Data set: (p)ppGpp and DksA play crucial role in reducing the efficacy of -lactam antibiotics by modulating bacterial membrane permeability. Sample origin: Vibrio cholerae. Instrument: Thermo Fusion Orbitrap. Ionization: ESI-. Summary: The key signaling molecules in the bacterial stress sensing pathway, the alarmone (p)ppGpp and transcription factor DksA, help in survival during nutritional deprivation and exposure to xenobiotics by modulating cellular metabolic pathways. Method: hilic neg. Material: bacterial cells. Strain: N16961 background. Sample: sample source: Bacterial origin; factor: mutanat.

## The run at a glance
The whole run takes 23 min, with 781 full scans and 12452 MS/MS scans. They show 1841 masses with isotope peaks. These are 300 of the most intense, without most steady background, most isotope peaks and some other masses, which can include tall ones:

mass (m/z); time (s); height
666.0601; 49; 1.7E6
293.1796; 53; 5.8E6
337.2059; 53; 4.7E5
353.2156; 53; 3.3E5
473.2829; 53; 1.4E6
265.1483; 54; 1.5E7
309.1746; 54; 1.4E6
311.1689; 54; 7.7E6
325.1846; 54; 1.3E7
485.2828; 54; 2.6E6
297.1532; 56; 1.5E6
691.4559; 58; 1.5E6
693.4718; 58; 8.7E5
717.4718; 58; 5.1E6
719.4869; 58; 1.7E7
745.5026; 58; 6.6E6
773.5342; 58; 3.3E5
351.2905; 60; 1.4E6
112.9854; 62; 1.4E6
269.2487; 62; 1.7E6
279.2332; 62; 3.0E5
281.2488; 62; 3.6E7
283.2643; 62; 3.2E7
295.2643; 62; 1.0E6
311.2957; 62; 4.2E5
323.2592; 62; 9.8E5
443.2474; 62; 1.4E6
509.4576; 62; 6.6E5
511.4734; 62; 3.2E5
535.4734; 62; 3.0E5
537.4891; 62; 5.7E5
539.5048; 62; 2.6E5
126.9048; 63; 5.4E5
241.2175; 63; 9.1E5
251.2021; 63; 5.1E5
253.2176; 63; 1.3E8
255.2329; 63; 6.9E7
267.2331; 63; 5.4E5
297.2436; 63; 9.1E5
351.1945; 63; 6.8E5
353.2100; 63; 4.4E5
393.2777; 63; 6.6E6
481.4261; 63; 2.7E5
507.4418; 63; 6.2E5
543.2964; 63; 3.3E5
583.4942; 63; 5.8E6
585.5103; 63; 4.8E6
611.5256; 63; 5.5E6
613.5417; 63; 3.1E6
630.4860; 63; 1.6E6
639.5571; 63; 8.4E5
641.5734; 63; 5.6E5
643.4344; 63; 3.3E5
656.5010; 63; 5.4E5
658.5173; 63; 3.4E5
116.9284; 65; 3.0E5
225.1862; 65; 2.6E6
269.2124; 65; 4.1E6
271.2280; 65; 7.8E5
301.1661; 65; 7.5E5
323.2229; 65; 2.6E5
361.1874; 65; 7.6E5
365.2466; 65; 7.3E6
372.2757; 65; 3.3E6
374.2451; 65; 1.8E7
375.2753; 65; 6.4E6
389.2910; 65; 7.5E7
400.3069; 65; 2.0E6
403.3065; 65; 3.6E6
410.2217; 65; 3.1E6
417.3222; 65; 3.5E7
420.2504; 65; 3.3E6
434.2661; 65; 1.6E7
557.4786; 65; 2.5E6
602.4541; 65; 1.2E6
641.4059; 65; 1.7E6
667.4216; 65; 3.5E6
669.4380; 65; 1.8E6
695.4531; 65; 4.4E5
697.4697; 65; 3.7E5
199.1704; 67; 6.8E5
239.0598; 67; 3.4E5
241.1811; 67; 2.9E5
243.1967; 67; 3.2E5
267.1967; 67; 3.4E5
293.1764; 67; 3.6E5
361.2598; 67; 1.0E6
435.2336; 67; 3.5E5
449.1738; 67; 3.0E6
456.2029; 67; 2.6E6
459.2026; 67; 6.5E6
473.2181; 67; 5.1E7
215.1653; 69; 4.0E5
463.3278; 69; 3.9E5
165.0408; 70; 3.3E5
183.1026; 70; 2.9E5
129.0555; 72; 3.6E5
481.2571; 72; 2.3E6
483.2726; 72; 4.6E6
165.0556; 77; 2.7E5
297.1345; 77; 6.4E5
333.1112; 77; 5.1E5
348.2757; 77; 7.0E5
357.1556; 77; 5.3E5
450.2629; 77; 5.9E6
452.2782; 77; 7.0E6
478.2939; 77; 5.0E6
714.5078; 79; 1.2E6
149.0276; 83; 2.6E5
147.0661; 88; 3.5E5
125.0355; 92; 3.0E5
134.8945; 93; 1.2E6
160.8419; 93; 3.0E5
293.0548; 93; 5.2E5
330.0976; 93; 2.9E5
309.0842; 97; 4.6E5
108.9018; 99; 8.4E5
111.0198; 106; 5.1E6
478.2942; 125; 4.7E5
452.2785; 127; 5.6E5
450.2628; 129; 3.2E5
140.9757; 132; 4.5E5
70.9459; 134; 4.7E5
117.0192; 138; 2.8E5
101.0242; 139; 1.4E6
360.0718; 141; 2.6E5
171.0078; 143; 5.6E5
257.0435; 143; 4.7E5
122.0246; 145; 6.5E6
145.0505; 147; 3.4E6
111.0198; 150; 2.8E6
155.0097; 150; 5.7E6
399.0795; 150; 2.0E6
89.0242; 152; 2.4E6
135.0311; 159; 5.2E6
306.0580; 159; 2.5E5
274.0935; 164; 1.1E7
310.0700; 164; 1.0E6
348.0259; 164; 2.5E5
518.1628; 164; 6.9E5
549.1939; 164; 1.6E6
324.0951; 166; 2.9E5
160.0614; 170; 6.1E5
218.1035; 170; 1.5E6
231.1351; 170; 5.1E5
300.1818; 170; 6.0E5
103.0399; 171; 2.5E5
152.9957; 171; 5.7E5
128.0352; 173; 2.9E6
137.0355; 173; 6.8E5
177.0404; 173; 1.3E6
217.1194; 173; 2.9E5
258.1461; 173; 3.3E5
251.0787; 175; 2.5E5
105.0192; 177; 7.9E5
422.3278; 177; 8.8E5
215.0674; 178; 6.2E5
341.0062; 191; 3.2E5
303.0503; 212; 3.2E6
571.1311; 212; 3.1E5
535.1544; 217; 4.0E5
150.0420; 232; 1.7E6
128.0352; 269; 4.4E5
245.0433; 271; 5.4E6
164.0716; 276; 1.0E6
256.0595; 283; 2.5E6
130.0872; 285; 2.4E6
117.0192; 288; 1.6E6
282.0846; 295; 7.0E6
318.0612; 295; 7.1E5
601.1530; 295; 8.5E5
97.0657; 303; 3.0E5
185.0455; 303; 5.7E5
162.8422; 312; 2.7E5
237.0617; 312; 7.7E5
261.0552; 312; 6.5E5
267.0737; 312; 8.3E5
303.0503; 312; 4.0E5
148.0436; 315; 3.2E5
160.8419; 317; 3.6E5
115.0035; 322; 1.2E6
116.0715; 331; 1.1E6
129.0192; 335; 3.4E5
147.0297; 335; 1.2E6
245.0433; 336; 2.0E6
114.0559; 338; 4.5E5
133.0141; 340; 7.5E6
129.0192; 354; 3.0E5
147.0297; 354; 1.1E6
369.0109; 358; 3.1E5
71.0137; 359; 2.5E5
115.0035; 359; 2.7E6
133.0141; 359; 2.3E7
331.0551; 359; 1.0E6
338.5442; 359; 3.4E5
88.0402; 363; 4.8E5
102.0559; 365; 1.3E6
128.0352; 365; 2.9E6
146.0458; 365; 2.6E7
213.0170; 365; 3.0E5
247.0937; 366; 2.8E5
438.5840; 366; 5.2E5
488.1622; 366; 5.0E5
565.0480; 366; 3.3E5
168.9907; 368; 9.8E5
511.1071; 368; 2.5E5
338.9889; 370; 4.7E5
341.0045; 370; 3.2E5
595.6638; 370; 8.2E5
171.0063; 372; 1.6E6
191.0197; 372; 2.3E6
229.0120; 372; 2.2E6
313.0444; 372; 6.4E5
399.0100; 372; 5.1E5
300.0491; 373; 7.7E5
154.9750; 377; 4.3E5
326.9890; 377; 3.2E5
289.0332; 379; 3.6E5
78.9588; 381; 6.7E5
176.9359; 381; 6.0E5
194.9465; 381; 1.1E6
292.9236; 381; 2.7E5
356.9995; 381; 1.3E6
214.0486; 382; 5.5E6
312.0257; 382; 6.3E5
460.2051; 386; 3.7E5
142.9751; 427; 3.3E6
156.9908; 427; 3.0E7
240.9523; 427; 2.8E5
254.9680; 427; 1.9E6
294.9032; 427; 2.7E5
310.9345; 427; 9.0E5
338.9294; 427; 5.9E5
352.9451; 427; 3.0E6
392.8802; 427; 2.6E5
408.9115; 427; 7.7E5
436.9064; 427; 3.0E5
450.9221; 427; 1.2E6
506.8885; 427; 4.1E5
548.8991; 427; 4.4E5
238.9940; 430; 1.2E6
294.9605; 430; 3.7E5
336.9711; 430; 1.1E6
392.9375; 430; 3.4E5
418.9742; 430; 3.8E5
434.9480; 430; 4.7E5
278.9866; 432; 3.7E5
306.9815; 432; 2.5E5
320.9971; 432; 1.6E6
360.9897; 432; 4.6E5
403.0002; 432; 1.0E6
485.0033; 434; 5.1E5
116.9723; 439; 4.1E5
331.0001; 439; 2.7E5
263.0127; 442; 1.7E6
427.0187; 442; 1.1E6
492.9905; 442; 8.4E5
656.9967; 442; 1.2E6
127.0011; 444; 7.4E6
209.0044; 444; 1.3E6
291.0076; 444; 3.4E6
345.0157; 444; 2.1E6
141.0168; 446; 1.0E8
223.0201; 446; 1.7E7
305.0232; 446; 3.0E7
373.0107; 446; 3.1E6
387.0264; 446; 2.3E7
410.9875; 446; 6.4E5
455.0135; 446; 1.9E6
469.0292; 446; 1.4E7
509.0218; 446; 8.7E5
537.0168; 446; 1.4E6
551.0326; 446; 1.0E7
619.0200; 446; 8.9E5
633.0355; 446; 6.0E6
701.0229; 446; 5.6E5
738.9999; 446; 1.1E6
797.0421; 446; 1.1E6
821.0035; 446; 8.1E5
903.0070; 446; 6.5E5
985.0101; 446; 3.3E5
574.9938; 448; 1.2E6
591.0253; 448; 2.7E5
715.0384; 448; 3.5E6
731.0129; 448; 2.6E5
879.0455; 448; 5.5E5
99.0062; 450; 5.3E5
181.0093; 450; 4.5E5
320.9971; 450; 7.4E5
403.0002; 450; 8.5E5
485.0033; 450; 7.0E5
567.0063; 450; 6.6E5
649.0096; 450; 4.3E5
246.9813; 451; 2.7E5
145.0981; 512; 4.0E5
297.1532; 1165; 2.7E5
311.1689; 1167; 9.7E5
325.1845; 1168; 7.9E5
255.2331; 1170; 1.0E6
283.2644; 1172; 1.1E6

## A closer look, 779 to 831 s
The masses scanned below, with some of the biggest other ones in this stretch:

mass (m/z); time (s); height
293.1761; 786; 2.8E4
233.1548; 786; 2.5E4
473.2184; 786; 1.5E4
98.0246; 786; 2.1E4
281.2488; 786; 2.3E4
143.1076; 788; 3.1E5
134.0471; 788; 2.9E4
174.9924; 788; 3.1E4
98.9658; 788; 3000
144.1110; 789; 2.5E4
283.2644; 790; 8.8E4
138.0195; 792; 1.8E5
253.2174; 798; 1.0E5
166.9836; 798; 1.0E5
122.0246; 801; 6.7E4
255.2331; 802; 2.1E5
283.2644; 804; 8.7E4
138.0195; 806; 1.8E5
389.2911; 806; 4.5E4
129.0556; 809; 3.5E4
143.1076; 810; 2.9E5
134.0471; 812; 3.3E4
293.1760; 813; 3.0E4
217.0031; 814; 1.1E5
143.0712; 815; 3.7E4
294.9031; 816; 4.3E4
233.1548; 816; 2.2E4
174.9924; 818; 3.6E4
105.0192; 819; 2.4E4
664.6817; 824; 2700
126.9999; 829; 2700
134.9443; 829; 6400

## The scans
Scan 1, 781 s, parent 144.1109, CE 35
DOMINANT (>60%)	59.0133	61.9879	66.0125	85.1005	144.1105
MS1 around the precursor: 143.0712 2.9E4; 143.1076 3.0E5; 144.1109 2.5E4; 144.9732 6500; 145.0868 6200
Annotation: The ion is C8H15O2-. What was isolated is the M+1 isotope of that ion.

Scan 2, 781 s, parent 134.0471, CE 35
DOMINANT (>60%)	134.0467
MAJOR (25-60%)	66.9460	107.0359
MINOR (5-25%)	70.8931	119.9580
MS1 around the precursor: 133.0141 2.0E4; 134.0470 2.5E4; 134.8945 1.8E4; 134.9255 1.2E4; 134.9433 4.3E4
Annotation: The ion is C5H4N5-.

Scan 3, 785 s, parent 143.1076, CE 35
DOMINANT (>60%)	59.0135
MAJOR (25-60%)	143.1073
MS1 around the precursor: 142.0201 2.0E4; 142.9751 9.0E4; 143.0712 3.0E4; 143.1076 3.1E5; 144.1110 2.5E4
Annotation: C8H15O2-; most likely C8H16O2 as [M-H]-. No structure assigned.
Peaks: m/z 59.0135 C2H3O2- (loss of C6H12); m/z 143.1073 C8H15O2- precursor
Chance of each structure for C8H16O2 [M-H]-: Hexyl acetate, CCCCCCOC(C)=O (25%); other (75%)

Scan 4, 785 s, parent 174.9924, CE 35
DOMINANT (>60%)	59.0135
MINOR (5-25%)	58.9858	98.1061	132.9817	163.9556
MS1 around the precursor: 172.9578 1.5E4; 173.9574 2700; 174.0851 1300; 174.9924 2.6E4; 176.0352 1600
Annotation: Precursor loses C2H2O to 132.9817. No confident formula. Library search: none.

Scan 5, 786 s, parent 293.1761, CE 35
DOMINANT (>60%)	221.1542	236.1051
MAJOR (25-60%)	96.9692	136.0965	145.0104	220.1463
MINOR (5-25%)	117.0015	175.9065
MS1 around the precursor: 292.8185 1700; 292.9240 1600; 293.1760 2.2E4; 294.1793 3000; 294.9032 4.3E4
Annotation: The ion is C17H25O4-. This scan alone may not settle the call.
Peaks: m/z 220.1463 C14H20O2-•; m/z 221.1542 C14H21O2- (loss of C3H4O2); m/z 236.1051 C13H16O4-•

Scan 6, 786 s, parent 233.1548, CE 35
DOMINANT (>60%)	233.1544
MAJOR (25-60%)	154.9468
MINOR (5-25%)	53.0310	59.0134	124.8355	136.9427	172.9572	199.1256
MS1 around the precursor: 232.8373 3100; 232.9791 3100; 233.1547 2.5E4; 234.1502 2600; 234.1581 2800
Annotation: Tentative composition C15H21O2-. This scan alone may not settle the call. Some main peaks are unassigned, so the spectrum may be mixed.

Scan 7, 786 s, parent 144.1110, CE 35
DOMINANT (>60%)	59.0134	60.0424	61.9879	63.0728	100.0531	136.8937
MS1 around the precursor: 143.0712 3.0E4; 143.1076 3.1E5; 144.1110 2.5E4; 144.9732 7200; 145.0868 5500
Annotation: The ion is C8H15O2-. What was isolated is the M+1 isotope of that ion.

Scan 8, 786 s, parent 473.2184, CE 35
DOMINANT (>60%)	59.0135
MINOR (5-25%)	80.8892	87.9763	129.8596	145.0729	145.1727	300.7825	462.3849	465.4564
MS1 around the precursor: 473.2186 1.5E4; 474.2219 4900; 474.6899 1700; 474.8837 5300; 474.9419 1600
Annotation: Tentative composition C26H33O8-.

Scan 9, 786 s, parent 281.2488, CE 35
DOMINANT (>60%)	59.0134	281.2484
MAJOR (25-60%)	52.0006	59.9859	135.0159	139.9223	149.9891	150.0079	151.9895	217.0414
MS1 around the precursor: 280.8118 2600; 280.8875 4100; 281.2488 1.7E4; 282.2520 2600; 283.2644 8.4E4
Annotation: Tentative composition C18H33O2-. Some main peaks are unassigned, so the spectrum may be mixed.

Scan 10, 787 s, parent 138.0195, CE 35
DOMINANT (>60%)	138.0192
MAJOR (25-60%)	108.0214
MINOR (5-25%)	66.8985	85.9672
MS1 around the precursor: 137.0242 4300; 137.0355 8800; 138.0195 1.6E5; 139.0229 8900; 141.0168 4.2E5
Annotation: C6H4NO3-; most likely C6H5NO3 as [M-H]-. No structure assigned.

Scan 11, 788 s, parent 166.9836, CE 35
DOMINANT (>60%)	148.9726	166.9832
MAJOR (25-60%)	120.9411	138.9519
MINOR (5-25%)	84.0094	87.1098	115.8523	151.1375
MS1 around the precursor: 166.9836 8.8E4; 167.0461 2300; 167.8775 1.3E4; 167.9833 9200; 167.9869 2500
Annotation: Reads as inorganic or metal-containing ion. This scan alone may not settle the call.

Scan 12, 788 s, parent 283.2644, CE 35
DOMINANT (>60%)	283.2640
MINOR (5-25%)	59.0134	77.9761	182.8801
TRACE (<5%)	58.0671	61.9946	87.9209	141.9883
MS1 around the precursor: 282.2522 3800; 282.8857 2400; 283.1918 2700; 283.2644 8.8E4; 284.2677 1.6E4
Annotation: Tentative composition C18H35O2-.

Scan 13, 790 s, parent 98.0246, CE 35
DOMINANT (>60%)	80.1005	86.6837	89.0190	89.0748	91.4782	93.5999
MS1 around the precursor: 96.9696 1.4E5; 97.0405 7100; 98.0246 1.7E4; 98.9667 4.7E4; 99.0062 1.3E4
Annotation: Tentative composition C4H4NO2-. Some main peaks are unassigned, so the spectrum may be mixed.

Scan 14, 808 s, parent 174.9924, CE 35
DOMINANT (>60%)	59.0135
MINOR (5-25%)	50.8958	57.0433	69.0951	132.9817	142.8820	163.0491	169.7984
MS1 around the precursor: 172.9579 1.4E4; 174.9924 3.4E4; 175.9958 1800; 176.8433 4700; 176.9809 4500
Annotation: Precursor loses C2H2O to 132.9817. No confident formula. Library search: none.

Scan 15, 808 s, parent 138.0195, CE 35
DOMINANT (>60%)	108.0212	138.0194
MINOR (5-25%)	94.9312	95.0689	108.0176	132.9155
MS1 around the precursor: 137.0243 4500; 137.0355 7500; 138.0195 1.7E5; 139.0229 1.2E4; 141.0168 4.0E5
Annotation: C6H4NO3-; most likely C6H5NO3 as [M-H]-. No structure assigned.

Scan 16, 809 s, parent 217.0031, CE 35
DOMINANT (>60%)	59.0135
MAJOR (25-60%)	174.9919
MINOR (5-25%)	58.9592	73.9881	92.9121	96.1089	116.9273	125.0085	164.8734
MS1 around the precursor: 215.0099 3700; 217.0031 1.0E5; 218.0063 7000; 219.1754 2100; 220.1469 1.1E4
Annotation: Precursor loses C2H2O to 174.9919. Tentative formulas, best first: C4H11O6P2-, score 0.58. The first would be C4H12O6P2 as [M-H]-. Assuming C4H11O6P2-: assigned ions: 174.9919 C2H9O5P2-, 59.0135 C2H3O2-. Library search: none.

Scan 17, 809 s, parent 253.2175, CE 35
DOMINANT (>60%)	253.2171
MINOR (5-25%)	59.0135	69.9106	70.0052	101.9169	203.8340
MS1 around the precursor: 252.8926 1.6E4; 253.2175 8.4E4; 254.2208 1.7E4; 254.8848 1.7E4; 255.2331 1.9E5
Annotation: Tentative composition C16H29O2-.

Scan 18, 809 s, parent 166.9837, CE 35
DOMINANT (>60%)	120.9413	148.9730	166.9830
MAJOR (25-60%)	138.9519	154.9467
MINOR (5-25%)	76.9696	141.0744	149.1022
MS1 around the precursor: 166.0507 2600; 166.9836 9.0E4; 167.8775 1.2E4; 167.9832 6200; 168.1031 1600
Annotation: Reads as inorganic or metal-containing ion.

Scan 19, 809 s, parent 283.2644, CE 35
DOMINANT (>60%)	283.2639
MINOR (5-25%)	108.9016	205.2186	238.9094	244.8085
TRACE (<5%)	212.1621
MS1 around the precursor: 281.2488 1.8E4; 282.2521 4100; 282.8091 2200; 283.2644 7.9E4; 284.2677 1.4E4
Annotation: Tentative composition C18H35O2-.

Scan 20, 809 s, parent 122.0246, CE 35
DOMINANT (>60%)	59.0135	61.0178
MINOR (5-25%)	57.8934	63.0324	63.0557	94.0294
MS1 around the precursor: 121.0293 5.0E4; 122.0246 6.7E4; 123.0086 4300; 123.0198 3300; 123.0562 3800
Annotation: C6H4NO2-; most likely C6H5NO2 as [M-H]-. No structure assigned.

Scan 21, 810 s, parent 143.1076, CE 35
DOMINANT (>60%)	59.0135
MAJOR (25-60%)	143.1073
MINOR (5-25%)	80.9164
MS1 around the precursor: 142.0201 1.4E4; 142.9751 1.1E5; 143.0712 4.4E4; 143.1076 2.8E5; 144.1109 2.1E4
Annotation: C8H15O2-; most likely C8H16O2 as [M-H]-. No structure assigned.
Peaks: m/z 59.0135 C2H3O2- (loss of C6H12); m/z 143.1073 C8H15O2- precursor
Chance of each structure for C8H16O2 [M-H]-: octanoate, CCCCCCCC(=O)O (8%); Hexyl acetate, CCCCCCOC(C)=O (8%); 5,5-dimethylhexanoic acid, CC(C)(C)CCCC(=O)O (3%); 3,5-dimethylhexanoic acid, CC(C)CC(C)CC(=O)O (3%); other (78%)

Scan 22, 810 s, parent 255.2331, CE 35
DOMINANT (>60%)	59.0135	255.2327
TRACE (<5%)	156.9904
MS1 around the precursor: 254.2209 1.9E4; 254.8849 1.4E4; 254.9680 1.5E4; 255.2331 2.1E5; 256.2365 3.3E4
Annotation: C16H31O2-; most likely C16H32O2 as [M-H]-. No structure assigned.
Peaks: m/z 59.0135 C2H3O2- (loss of C14H28); m/z 255.2327 C16H31O2- precursor
Chance of each structure for C16H32O2 [M-H]-: Palmitic acid, CCCCCCCCCCCCCCCC(=O)O (35%); Tetradecyl acetate, CCCCCCCCCCCCCCOC(C)=O (11%); other (54%)

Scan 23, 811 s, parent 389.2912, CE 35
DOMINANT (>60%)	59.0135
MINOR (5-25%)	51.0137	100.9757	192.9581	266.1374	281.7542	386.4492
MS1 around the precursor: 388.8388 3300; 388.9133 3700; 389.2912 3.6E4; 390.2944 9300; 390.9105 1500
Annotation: Tentative composition C21H41O6-.
Peaks: m/z 59.0135 C2H3O2-

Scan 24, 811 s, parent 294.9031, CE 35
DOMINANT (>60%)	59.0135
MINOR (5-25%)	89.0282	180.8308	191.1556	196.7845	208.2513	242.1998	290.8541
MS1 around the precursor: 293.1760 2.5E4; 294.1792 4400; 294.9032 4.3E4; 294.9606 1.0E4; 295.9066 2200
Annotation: Reads as salt cluster ion (C4H6O8ClK2-). This scan alone may not settle the call.

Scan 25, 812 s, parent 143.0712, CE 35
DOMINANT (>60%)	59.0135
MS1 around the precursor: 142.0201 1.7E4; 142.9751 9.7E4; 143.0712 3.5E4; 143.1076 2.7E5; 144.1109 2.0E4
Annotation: C7H11O3-; most likely C7H12O3 as [M-H]-. No structure assigned. The spectrum may be mixed.
Peaks: m/z 59.0135 C2H3O2- (loss of C5H8O)

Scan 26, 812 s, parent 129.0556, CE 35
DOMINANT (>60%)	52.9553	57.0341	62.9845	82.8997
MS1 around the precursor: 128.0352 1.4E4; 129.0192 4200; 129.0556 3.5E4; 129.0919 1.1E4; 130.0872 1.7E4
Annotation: The ion is C6H9O3-. Some main peaks are unassigned, so the spectrum may be mixed.

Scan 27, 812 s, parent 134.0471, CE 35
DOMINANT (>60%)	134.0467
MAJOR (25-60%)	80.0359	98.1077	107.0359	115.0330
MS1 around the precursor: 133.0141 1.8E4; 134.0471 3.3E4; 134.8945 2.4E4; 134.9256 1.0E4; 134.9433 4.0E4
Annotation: The ion is C5H4N5-.

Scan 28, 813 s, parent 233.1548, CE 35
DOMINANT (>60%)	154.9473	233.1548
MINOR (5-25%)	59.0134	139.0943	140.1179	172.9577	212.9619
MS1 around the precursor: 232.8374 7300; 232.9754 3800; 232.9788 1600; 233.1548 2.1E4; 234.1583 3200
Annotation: Tentative composition C15H21O2-. This scan alone may not settle the call. Some main peaks are unassigned, so the spectrum may be mixed.

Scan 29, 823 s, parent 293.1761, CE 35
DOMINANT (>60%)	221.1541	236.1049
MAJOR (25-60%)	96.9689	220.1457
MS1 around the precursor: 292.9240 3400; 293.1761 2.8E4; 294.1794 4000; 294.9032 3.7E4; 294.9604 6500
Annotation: The ion is C17H25O4-.
Peaks: m/z 220.1457 C14H20O2-•; m/z 221.1541 C14H21O2- (loss of C3H4O2); m/z 236.1049 C13H16O4-•

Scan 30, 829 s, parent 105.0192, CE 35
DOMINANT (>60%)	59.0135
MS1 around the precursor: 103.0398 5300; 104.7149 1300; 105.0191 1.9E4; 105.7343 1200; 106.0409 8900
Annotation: The ion is C3H5O4-.
Peaks: m/z 59.0135 C2H3O2- (loss of CH2O2)

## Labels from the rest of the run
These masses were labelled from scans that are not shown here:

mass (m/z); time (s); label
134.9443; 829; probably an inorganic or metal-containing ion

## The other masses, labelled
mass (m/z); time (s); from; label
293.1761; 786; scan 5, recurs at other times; probably C17H25O4- (perhaps background, or a peak's tail)
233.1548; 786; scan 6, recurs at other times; tentatively C15H21O2- (the spectrum may be mixed) (perhaps background, or a peak's tail)
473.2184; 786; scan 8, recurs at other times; tentatively C26H33O8- (perhaps background, or a peak's tail)
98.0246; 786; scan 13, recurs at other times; tentatively C4H4NO2- (the spectrum may be mixed) (perhaps background, or a peak's tail)
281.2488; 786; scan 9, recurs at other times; tentatively C18H33O2- (the spectrum may be mixed) (perhaps background, or a peak's tail)
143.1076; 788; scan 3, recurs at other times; probably C8H16O2 [M-H]- (perhaps background, or a peak's tail)
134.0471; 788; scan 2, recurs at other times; probably C5H4N5- (perhaps background, or a peak's tail)
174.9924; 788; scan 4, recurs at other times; unassigned (perhaps background, or a peak's tail)
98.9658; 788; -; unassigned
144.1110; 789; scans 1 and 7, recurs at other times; perhaps an isotope peak of C8H15O2- (perhaps background, or a peak's tail)
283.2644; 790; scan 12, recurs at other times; tentatively C18H35O2- (perhaps background, or a peak's tail)
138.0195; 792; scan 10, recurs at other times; probably C6H5NO3 [M-H]- (perhaps background, or a peak's tail)
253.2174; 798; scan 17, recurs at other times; tentatively C16H29O2- (perhaps background, or a peak's tail)
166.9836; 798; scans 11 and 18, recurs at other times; probably an inorganic or metal-containing ion (perhaps background, or a peak's tail)
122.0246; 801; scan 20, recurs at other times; probably C6H5NO2 [M-H]- (perhaps background, or a peak's tail)
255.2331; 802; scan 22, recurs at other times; probably C16H32O2 [M-H]- (perhaps background, or a peak's tail)
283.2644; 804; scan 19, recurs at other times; tentatively C18H35O2- (perhaps background, or a peak's tail)
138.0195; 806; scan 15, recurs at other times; probably C6H5NO3 [M-H]- (perhaps background, or a peak's tail)
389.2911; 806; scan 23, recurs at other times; tentatively C21H41O6- (perhaps background, or a peak's tail)
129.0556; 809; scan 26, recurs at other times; probably C6H9O3- (the spectrum may be mixed) (perhaps background, or a peak's tail)
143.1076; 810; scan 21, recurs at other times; probably C8H16O2 [M-H]- (perhaps background, or a peak's tail)
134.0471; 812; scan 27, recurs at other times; probably C5H4N5- (perhaps background, or a peak's tail)
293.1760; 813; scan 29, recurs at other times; C17H25O4- (perhaps background, or a peak's tail)
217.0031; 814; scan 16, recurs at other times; unassigned (perhaps background, or a peak's tail)
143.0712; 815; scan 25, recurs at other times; probably C7H12O3 [M-H]- (the spectrum may be mixed) (perhaps background, or a peak's tail)
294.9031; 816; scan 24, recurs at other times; probably a salt cluster ion (perhaps background, or a peak's tail)
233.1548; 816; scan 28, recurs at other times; tentatively C15H21O2- (the spectrum may be mixed) (perhaps background, or a peak's tail)
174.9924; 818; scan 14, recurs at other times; unassigned (perhaps background, or a peak's tail)
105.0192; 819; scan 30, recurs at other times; C3H5O4- (perhaps background, or a peak's tail)
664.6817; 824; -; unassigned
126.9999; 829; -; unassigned